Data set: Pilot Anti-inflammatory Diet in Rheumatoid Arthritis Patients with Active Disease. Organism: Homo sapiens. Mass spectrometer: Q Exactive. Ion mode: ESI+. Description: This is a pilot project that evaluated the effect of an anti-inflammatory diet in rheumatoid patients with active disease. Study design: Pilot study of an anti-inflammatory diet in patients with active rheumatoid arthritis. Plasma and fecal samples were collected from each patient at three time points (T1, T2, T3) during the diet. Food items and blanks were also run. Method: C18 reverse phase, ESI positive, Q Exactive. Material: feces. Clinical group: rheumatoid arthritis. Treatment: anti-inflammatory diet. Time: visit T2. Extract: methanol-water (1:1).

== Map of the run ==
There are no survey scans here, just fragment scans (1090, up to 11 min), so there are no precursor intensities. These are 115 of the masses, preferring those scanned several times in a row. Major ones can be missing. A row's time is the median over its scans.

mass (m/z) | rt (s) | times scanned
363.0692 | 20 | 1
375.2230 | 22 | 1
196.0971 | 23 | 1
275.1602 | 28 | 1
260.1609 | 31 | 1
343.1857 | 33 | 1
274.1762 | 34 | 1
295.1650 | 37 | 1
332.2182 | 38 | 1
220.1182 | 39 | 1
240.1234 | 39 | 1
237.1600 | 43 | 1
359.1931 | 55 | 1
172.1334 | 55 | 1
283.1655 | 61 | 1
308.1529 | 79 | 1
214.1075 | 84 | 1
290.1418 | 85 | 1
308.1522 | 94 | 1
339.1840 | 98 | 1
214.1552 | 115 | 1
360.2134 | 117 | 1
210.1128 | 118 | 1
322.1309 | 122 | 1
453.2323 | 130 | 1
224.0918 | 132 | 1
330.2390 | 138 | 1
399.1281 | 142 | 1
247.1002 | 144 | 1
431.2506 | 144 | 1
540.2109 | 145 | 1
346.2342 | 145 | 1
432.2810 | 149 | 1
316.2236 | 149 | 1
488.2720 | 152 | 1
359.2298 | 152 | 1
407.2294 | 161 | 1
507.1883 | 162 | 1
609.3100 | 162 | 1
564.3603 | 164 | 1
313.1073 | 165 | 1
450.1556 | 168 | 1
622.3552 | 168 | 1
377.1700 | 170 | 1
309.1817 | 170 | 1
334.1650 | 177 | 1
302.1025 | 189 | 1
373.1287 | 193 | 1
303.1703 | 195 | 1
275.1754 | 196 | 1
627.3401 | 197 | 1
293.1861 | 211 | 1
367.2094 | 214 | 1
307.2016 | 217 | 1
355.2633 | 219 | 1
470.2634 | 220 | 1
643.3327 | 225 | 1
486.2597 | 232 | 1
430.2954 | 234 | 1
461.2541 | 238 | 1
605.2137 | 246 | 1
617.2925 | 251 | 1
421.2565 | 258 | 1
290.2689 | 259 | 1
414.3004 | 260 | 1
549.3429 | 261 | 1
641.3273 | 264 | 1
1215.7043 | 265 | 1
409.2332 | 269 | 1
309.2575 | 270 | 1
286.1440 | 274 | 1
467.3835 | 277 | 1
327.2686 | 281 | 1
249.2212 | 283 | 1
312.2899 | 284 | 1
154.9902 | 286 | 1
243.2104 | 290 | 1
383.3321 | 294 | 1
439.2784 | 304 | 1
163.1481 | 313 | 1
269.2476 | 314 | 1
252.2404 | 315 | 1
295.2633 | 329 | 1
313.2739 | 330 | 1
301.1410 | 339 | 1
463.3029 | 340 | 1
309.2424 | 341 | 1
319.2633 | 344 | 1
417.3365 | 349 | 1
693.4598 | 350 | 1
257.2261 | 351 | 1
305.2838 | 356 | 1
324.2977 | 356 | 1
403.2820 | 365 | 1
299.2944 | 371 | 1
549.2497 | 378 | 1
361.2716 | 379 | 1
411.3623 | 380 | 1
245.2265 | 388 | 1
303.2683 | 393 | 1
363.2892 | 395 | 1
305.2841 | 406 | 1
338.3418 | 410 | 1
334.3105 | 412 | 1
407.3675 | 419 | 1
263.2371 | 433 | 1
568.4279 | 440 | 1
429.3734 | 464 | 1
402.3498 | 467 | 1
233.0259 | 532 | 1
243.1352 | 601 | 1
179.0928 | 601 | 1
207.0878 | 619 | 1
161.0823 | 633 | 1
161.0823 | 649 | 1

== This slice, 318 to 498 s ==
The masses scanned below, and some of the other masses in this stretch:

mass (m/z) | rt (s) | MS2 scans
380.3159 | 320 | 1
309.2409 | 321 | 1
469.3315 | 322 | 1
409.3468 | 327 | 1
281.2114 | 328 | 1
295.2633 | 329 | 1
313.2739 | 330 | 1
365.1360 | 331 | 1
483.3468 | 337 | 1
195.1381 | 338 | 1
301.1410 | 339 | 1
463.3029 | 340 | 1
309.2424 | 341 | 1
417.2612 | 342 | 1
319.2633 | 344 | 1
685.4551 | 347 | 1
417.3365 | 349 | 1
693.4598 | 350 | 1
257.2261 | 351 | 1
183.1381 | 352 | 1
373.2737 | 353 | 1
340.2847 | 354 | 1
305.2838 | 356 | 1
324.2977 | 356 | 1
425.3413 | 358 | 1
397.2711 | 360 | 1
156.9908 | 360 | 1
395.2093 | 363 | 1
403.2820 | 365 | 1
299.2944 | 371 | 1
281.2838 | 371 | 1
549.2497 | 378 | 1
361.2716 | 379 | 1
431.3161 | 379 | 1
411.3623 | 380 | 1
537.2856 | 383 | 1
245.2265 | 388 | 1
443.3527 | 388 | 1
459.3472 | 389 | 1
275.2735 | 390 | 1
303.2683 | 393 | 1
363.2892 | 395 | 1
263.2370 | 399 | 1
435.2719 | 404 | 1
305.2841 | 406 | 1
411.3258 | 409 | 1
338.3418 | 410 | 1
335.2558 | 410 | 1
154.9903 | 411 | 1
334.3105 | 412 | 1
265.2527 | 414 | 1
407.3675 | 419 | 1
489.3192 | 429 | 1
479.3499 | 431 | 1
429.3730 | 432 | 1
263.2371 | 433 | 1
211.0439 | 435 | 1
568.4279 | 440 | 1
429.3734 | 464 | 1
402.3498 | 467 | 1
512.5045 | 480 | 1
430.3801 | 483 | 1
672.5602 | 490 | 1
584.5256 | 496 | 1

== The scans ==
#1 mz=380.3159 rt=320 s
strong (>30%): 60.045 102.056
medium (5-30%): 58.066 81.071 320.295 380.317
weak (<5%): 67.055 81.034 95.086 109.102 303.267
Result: Ion formula C23H42NO3+; adduct and structure open.
Assigned peaks:
  380.317: C23H42NO3+ (precursor)
  320.295: C21H38NO+ (loss of C2H4O2)
  102.056: C4H8NO2+
  95.086: C7H11+
  81.071: C6H9+
  60.045: C2H6NO+
  58.066: C3H8N+

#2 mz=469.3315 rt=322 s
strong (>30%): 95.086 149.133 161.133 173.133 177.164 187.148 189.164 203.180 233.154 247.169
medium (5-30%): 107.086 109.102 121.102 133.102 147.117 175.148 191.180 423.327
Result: Level 3: related to the [M+H-H2O]+ ion of 3-Hydroxy-11-ursen-28,13-olide, CC1CCC23CCC4(C)C5(C)CCC6C(C)(C)C(O)CCC6(C)C5C=CC4(OC2=O)C3C1C, with +O2 (+31.9898 Da). That gives C30H45O4+. Probably two more oxygens; the site is not known. Treat the relationship as a lead only.
Assigned peaks:
  423.327: C29H43O2+ (loss of CH2O2)
  247.169: C16H23O2+
  233.154: C15H21O2+
  203.180: C15H23+
  191.180: C14H23+
  189.164: C14H21+
  187.148: C14H19+
  177.164: C13H21+
  175.148: C13H19+
  173.133: C13H17+
  161.133: C12H17+
  149.133: C11H17+
  147.117: C11H15+
  133.102: C10H13+
  121.102: C9H13+
  109.102: C8H13+
  107.086: C8H11+
  95.086: C7H11+

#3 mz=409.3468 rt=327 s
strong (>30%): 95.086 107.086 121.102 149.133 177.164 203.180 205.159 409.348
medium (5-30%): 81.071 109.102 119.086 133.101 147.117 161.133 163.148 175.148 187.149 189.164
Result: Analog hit: Katonic acid | CC1(C(=O)O)CCC2(C)CCC3(C)C(=CCC4C5(C)CCC(O)C(C)(C)C5CCC43C)C2C1 | [M+H-H2O]+ | delta -30.0106 | -CH2O. That gives C29H45O+. The link is tentative.
Assigned peaks:
  409.348: C29H45O+ (precursor)
  205.159: C14H21O+
  203.180: C15H23+
  189.164: C14H21+
  187.149: C14H19+
  177.164: C13H21+
  175.148: C13H19+
  163.148: C12H19+
  161.133: C12H17+
  149.133: C11H17+
  147.117: C11H15+
  133.101: C10H13+
  121.102: C9H13+
  119.086: C9H11+
  109.102: C8H13+
  107.086: C8H11+
  95.086: C7H11+
  81.071: C6H9+

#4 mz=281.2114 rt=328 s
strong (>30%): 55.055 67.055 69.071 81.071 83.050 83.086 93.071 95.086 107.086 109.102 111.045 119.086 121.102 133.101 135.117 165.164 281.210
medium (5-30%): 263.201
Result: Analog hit: FA 18:1;O2 | [M+H-H2O]+ | delta -16.0313 | -CH4. That gives C17H29O3+. The link is tentative.
Assigned peaks:
  281.210: C17H29O3+ (precursor)
  263.201: C17H27O2+ (loss of H2O)
  135.117: C10H15+ (loss of C7H14O3)
  133.101: C10H13+ (loss of C7H16O3)
  121.102: C9H13+ (loss of C8H16O3)
  119.086: C9H11+ (loss of C8H18O3)
  109.102: C8H13+ (loss of C9H16O3)
  107.086: C8H11+ (loss of C9H18O3)
  95.086: C7H11+ (loss of C10H18O3)
  93.071: C7H9+ (loss of C10H20O3)
  83.086: C6H11+ (loss of C11H18O3)
  83.050: C5H7O+ (loss of C12H22O2)
  81.071: C6H9+
  69.071: C5H9+
  67.055: C5H7+
  55.055: C4H7+

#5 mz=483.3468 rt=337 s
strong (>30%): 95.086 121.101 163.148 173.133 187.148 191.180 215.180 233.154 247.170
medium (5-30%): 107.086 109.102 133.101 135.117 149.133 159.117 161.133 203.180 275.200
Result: Level 3: related to the [M+H]+ ion of Ursolic acid 3-acetate, CC(=O)OC1CCC2(C)C(CCC3(C)C2CC=C2C4C(C)C(C)CCC4(C(=O)O)CCC23C)C1(C)C, with -CH4 (-16.0313 Da). Ion C31H47O4+, neutral C31H46O4. The scaffold is a hypothesis.
Assigned peaks:
  247.170: C16H23O2+
  233.154: C15H21O2+
  215.180: C16H23+
  203.180: C15H23+
  191.180: C14H23+
  187.148: C14H19+
  173.133: C13H17+
  163.148: C12H19+
  161.133: C12H17+
  159.117: C12H15+
  149.133: C11H17+
  135.117: C10H15+
  133.101: C10H13+
  121.101: C9H13+
  109.102: C8H13+
  107.086: C8H11+
  95.086: C7H11+

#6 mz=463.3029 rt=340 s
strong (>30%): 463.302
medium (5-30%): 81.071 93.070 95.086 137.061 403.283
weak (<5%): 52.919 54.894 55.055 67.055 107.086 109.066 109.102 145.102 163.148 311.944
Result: Tentative composition C25H44NaO6+. Another ion of the same compound would help confirm this.
Assigned peaks:
  463.302: C25H44NaO6+ (precursor)
  403.283: C23H40NaO4+ (loss of C2H4O2)
  163.148: C12H19+
  145.102: C11H13+
  137.061: C8H9O2+
  109.102: C8H13+
  109.066: C7H9O+
  107.086: C8H11+
  95.086: C7H11+
  93.070: C7H9+
  81.071: C6H9+
  67.055: C5H7+
  55.055: C4H7+

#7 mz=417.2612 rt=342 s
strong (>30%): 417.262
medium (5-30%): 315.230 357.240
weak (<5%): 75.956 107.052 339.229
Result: C23H38NaO5+; most likely C23H38O5 as [M+Na]+. No structure assigned.

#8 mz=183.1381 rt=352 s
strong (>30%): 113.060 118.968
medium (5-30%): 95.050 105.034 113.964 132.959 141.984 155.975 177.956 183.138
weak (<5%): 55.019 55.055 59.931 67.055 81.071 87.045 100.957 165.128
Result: C11H19O2+; most likely C11H18O2 as [M+H]+. No structure assigned.
Assigned peaks:
  183.138: C11H19O2+ (precursor)
  113.060: C6H9O2+ (loss of C5H10)
  95.050: C6H7O+ (loss of C5H12O)
  55.019: C3H3O+ (loss of C8H16O)
Structure candidates for C11H18O2 [M+H]+, most likely first:
  6% pentyl (2E,4E)-hexa-2,4-dienoate, CC=CC=CC(=O)OCCCCC
  4% 3-methyl-2-pentoxycyclopent-2-en-1-one, CCCCCOC1=C(C)CCC1=O
  90% not listed

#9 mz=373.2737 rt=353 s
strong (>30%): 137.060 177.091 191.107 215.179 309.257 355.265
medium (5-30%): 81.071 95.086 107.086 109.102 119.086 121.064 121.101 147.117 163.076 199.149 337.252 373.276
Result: Ion formula C24H37O3+; adduct and structure open.
Assigned peaks:
  373.276: C24H37O3+ (precursor)
  355.265: C24H35O2+ (loss of H2O)
  337.252: C24H33O+ (loss of 2 H2O)
  215.179: C16H23+ (loss of C8H14O3)
  199.149: C15H19+ (loss of C9H18O3)
  191.107: C12H15O2+ (loss of C12H22O)
  177.091: C11H13O2+ (loss of C13H24O)
  163.076: C10H11O2+
  147.117: C11H15+
  137.060: C8H9O2+
  121.101: C9H13+
  121.064: C8H9O+
  119.086: C9H11+
  109.102: C8H13+
  107.086: C8H11+
  95.086: C7H11+
  81.071: C6H9+

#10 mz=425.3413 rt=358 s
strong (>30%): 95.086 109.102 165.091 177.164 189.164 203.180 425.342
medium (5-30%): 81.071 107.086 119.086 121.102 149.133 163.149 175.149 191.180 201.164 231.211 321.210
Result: Level 3: related to the [M+H-H2O]+ ion of Oleanolic acid, CC1(C)CCC2(C(=O)O)CCC3(C)C(=CCC4C5(C)CCC(O)C(C)(C)C5CCC43C)C2C1, with -CH2 (-14.0157 Da). That gives C29H45O2+. The scaffold is a hypothesis.
Assigned peaks:
  425.342: C29H45O2+ (precursor)
  231.211: C17H27+ (loss of C12H18O2)
  203.180: C15H23+
  201.164: C15H21+
  191.180: C14H23+
  189.164: C14H21+
  177.164: C13H21+
  175.149: C13H19+
  163.149: C12H19+
  149.133: C11H17+
  121.102: C9H13+
  119.086: C9H11+
  109.102: C8H13+
  107.086: C8H11+
  95.086: C7H11+
  81.071: C6H9+

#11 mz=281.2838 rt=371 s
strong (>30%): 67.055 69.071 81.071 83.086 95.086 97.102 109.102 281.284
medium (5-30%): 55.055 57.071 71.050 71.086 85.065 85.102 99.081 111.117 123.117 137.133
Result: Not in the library, but it fragments like FOH 18:2 offset by +14.0157 = +CH2. So [M+H]+ of C19H36O. Suggests one more CH2 (methylated form or homolog).
Assigned peaks:
  281.284: C19H37O+ (precursor)
  137.133: C10H17+ (loss of C9H20O)
  123.117: C9H15+ (loss of C10H22O)
  111.117: C8H15+ (loss of C11H22O)
  109.102: C8H13+ (loss of C11H24O)
  97.102: C7H13+ (loss of C12H24O)
  95.086: C7H11+ (loss of C12H26O)
  85.102: C6H13+ (loss of C13H24O)
  85.065: C5H9O+ (loss of C14H28)
  83.086: C6H11+ (loss of C13H26O)
  81.071: C6H9+
  71.086: C5H11+
  71.050: C4H7O+
  69.071: C5H9+
  67.055: C5H7+
  57.071: C4H9+
  55.055: C4H7+

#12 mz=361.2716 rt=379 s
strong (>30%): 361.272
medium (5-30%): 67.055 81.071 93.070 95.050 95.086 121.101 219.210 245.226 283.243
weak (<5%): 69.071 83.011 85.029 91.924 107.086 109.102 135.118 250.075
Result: Ion formula C21H38NaO3+; adduct and structure open. Likely class: Fatty Acyls. Another ion of the same compound would help confirm this.
Assigned peaks:
  361.272: C21H38NaO3+ (precursor)
  283.243: C21H31+
  245.226: C18H29+
  219.210: C16H27+ (loss of C5H11NaO3)
  135.118: C10H15+
  121.101: C9H13+
  109.102: C8H13+
  107.086: C8H11+
  95.086: C7H11+
  95.050: C6H7O+
  93.070: C7H9+
  85.029: C4H5O2+
  83.011: C2H4NaO2+
  81.071: C6H9+
  69.071: C5H9+
  67.055: C5H7+

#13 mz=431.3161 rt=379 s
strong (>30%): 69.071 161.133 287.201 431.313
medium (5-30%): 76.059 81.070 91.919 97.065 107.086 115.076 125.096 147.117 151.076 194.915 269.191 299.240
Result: Ion formula C27H43O4+; adduct and structure open.
Assigned peaks:
  431.313: C27H43O4+ (precursor)
  287.201: C19H27O2+ (loss of C8H16O2)
  269.191: C19H25O+ (loss of C8H18O3)
  161.133: C12H17+
  151.076: C9H11O2+
  147.117: C11H15+
  125.096: C8H13O+
  115.076: C6H11O2+
  107.086: C8H11+
  97.065: C6H9O+
  81.070: C6H9+
  69.071: C5H9+

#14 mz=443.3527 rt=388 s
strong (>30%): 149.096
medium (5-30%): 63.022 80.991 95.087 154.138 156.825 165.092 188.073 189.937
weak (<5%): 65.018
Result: Ion formula C29H47O3+; adduct and structure open. A better scan would help confirm this.
Assigned peaks:
  165.092: C10H13O2+
  149.096: C10H13O+
  95.087: C7H11+

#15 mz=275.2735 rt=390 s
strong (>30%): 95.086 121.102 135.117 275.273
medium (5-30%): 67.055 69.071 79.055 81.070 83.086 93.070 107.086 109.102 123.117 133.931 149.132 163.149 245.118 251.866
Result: Ion formula C20H35+; adduct and structure open.
Assigned peaks:
  275.273: C20H35+ (precursor)
  163.149: C12H19+ (loss of C8H16)
  149.132: C11H17+ (loss of C9H18)
  135.117: C10H15+ (loss of C10H20)
  123.117: C9H15+ (loss of C11H20)
  121.102: C9H13+ (loss of C11H22)
  109.102: C8H13+ (loss of C12H22)
  107.086: C8H11+ (loss of C12H24)
  95.086: C7H11+ (loss of C13H24)
  93.070: C7H9+ (loss of C13H26)
  83.086: C6H11+ (loss of C14H24)
  81.070: C6H9+ (loss of C14H26)
  79.055: C6H7+ (loss of C14H28)
  69.071: C5H9+
  67.055: C5H7+

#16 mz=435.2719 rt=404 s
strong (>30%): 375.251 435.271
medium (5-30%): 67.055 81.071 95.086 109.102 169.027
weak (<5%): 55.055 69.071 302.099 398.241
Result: C23H40NaO6+; most likely C23H40O6 as [M+Na]+. No structure assigned.
Assigned peaks:
  435.271: C23H40NaO6+ (precursor)
  375.251: C21H36NaO4+ (loss of C2H4O2)
  109.102: C8H13+
  95.086: C7H11+
  81.071: C6H9+
  67.055: C5H7+
  55.055: C4H7+
Structure candidates for C23H40O6 [M+Na]+, most likely first:
  24% 2,4-diacetyloxyheptadec-16-enyl acetate, C=CCCCCCCCCCCCC(CC(COC(C)=O)OC(C)=O)OC(C)=O
  76% not listed

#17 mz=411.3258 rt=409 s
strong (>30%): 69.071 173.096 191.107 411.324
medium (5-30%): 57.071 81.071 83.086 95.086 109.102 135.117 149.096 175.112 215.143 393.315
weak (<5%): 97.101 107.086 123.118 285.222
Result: C28H43O2+; most likely C28H42O2 as [M+H]+. No structure assigned.
Assigned peaks:
  411.324: C28H43O2+ (precursor)
  393.315: C28H41O+ (loss of H2O)
  285.222: C20H29O+ (loss of C8H14O)
  215.143: C15H19O+ (loss of C13H24O)
  191.107: C12H15O2+
  175.112: C12H15O+
  173.096: C12H13O+
  149.096: C10H13O+
  135.117: C10H15+
  123.118: C9H15+
  109.102: C8H13+
  107.086: C8H11+
  97.101: C7H13+
  95.086: C7H11+
  83.086: C6H11+
  81.071: C6H9+
  69.071: C5H9+
  57.071: C4H9+
Structure candidates, most likely first:
  44% CC(C)C(C)C=CC(C)C1CCC2C3=C(CCC21C)C1(C)CCC(O)CC1=CC3=O as [M+H]+
  4% Ergosterol peroxide, CC(C)C(C)C=CC(C)C1CCC2C1(C)CCC1C23C=CC2(CC(O)CCC12C)OO3 as [M+H-H2O]+
  52% not listed

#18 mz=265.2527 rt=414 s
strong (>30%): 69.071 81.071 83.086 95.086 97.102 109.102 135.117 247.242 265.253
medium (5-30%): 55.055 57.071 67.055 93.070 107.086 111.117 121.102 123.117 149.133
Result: C18H33O+; most likely C18H34O2 as [M+H-H2O]+. No structure assigned.
Assigned peaks:
  265.253: C18H33O+ (precursor)
  247.242: C18H31+ (loss of H2O)
  149.133: C11H17+ (loss of C7H16O)
  135.117: C10H15+ (loss of C8H18O)
  123.117: C9H15+ (loss of C9H18O)
  121.102: C9H13+ (loss of C9H20O)
  111.117: C8H15+ (loss of C10H18O)
  109.102: C8H13+ (loss of C10H20O)
  107.086: C8H11+ (loss of C10H22O)
  97.102: C7H13+ (loss of C11H20O)
  95.086: C7H11+ (loss of C11H22O)
  93.070: C7H9+ (loss of C11H24O)
  83.086: C6H11+ (loss of C12H22O)
  81.071: C6H9+ (loss of C12H24O)
  69.071: C5H9+ (loss of C13H24O)
  67.055: C5H7+ (loss of C13H26O)
  57.071: C4H9+
  55.055: C4H7+

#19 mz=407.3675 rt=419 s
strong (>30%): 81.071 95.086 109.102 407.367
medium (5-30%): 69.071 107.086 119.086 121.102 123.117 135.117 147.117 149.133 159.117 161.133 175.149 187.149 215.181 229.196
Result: Ion formula C30H47+; adduct and structure open.
Assigned peaks:
  407.367: C30H47+ (precursor)
  229.196: C17H25+ (loss of C13H22)
  215.181: C16H23+ (loss of C14H24)
  187.149: C14H19+
  175.149: C13H19+
  161.133: C12H17+
  159.117: C12H15+
  149.133: C11H17+
  147.117: C11H15+
  135.117: C10H15+
  123.117: C9H15+
  121.102: C9H13+
  119.086: C9H11+
  109.102: C8H13+
  107.086: C8H11+
  95.086: C7H11+
  81.071: C6H9+
  69.071: C5H9+

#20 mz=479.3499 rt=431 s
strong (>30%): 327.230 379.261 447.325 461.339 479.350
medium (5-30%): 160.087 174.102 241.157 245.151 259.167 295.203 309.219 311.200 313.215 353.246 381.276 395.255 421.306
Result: Tentative composition C30H48NaO3+.
Assigned peaks:
  479.350: C30H48NaO3+ (precursor)
  461.339: C30H46NaO2+ (loss of H2O)
  447.325: C29H44NaO2+ (loss of CH4O)
  381.276: C24H38NaO2+ (loss of C6H10O)
  379.261: C24H36NaO2+ (loss of C6H12O)
  353.246: C22H34NaO2+ (loss of C8H14O)
  327.230: C20H32NaO2+ (loss of C10H16O)
  313.215: C19H30NaO2+ (loss of C11H18O)
  311.200: C19H28NaO2+ (loss of C11H20O)
  309.219: C20H30NaO+ (loss of C10H18O2)
  295.203: C19H28NaO+ (loss of C11H20O2)
  259.167: C15H24NaO2+
  245.151: C14H22NaO2+
  241.157: C15H22NaO+
Structure candidates for C30H48O3 [M+Na]+, most likely first:
  10% C=C1CCC(=C(C)C=O)C(CCCO)C1(C)CCC=C(C)CC(O)C=C(C)CCC=C(C)C
  90% not listed

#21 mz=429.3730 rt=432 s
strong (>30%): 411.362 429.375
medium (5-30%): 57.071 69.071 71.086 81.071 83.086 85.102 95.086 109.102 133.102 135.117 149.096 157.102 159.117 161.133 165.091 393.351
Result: C29H49O2+; most likely C29H48O2 as [M+H]+. No structure assigned.
Assigned peaks:
  429.375: C29H49O2+ (precursor)
  411.362: C29H47O+ (loss of H2O)
  165.091: C10H13O2+
  161.133: C12H17+
  159.117: C12H15+
  157.102: C12H13+
  149.096: C10H13O+
  135.117: C10H15+
  133.102: C10H13+
  109.102: C8H13+
  95.086: C7H11+
  85.102: C6H13+
  83.086: C6H11+
  81.071: C6H9+
  71.086: C5H11+
  69.071: C5H9+
  57.071: C4H9+
Structure candidates for C29H48O2 [M+H]+, most likely first:
  13% 6alpha-hydroxystigmast-4-en-3-one, CCC(CCC(C)C1CCC2C3CC(O)C4=CC(=O)CCC4(C)C3CCC12C)C(C)C
  8% CCC(CCC(C)C1CCC2C3C(=O)C=C4CC(O)CCC4(C)C3CCC12C)C(C)C
  79% not listed

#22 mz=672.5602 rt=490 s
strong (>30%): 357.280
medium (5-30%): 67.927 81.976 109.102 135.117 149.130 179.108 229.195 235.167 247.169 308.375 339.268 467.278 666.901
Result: By mass alone: 135.117 C10H15+, 109.102 C8H13+. No confident formula. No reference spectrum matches.

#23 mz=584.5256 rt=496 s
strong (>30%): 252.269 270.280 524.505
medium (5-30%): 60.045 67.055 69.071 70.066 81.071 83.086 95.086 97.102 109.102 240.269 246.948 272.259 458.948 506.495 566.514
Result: C35H70NO5+; most likely C35H69NO5 as [M+H]+. No structure assigned.
Assigned peaks:
  566.514: C35H68NO4+ (loss of H2O)
  524.505: C33H66NO3+ (loss of C2H4O2)
  506.495: C33H64NO2+ (loss of C2H6O3)
  272.259: C16H34NO2+
  270.280: C17H36NO+
  252.269: C17H34N+
  240.269: C16H34N+
  109.102: C8H13+
  97.102: C7H13+
  95.086: C7H11+
  83.086: C6H11+
  81.071: C6H9+
  70.066: C4H8N+
  69.071: C5H9+
  67.055: C5H7+
  60.045: C2H6NO+

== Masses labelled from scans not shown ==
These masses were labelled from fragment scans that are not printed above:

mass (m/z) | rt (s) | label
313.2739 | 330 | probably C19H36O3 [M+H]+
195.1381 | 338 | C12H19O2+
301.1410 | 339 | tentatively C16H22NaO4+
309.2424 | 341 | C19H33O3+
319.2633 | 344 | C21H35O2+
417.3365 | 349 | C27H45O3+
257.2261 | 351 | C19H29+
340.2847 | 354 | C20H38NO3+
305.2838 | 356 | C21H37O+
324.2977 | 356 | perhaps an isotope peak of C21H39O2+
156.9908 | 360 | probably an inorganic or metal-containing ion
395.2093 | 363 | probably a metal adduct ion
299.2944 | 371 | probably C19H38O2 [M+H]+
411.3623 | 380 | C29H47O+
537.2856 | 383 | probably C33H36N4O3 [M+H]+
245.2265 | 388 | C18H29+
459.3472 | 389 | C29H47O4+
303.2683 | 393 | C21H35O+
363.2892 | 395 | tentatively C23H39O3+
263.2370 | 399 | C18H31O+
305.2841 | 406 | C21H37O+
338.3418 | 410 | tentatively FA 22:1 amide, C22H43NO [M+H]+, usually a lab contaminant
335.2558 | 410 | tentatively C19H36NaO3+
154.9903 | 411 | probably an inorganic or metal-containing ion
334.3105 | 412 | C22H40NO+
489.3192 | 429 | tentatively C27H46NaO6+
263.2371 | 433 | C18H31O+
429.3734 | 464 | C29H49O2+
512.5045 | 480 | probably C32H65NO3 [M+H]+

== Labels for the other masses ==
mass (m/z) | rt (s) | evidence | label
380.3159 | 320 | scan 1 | C23H42NO3+
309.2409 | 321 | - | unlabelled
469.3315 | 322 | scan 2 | C30H45O4+
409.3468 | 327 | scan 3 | C29H45O+
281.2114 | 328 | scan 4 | C17H29O3+
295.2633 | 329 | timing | probably [M+H-H2O]+ of the molecule that gives 313.2739 (C19H36O3)
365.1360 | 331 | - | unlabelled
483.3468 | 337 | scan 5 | probably C31H46O4 [M+H]+
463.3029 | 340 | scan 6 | tentatively C25H44NaO6+
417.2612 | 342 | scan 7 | probably C23H38O5 [M+Na]+
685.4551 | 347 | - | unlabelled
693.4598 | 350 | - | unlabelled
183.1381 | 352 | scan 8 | probably C11H18O2 [M+H]+
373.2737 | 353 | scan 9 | C24H37O3+
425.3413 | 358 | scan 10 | C29H45O2+
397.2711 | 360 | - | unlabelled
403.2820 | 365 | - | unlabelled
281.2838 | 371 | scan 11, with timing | probably [M+H-H2O]+ of the molecule that gives 299.2944 (C19H38O2)
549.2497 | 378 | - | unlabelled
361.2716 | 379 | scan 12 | probably C21H38NaO3+
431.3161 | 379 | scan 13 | C27H43O4+
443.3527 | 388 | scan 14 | probably C29H47O3+
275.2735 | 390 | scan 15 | C20H35+
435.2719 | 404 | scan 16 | probably C23H40O6 [M+Na]+
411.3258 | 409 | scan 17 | probably C28H42O2 [M+H]+
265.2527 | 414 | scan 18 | probably C18H34O2 [M+H-H2O]+
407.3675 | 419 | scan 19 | C30H47+
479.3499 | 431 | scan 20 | tentatively C30H48NaO3+
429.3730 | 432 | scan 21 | probably C29H48O2 [M+H]+
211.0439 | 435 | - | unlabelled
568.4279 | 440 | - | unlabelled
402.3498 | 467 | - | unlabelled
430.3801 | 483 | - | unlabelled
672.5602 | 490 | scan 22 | unlabelled
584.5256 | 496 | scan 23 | probably C35H69NO5 [M+H]+

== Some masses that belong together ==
- At 330 s, 2 masses probably come from one molecule, C19H36O3: 313.2739 [M+H]+ and 295.2633 [M+H-H2O]+.
- At 371 s, 2 masses probably come from one molecule, C19H38O2: 299.2944 [M+H]+ and 281.2838 [M+H-H2O]+.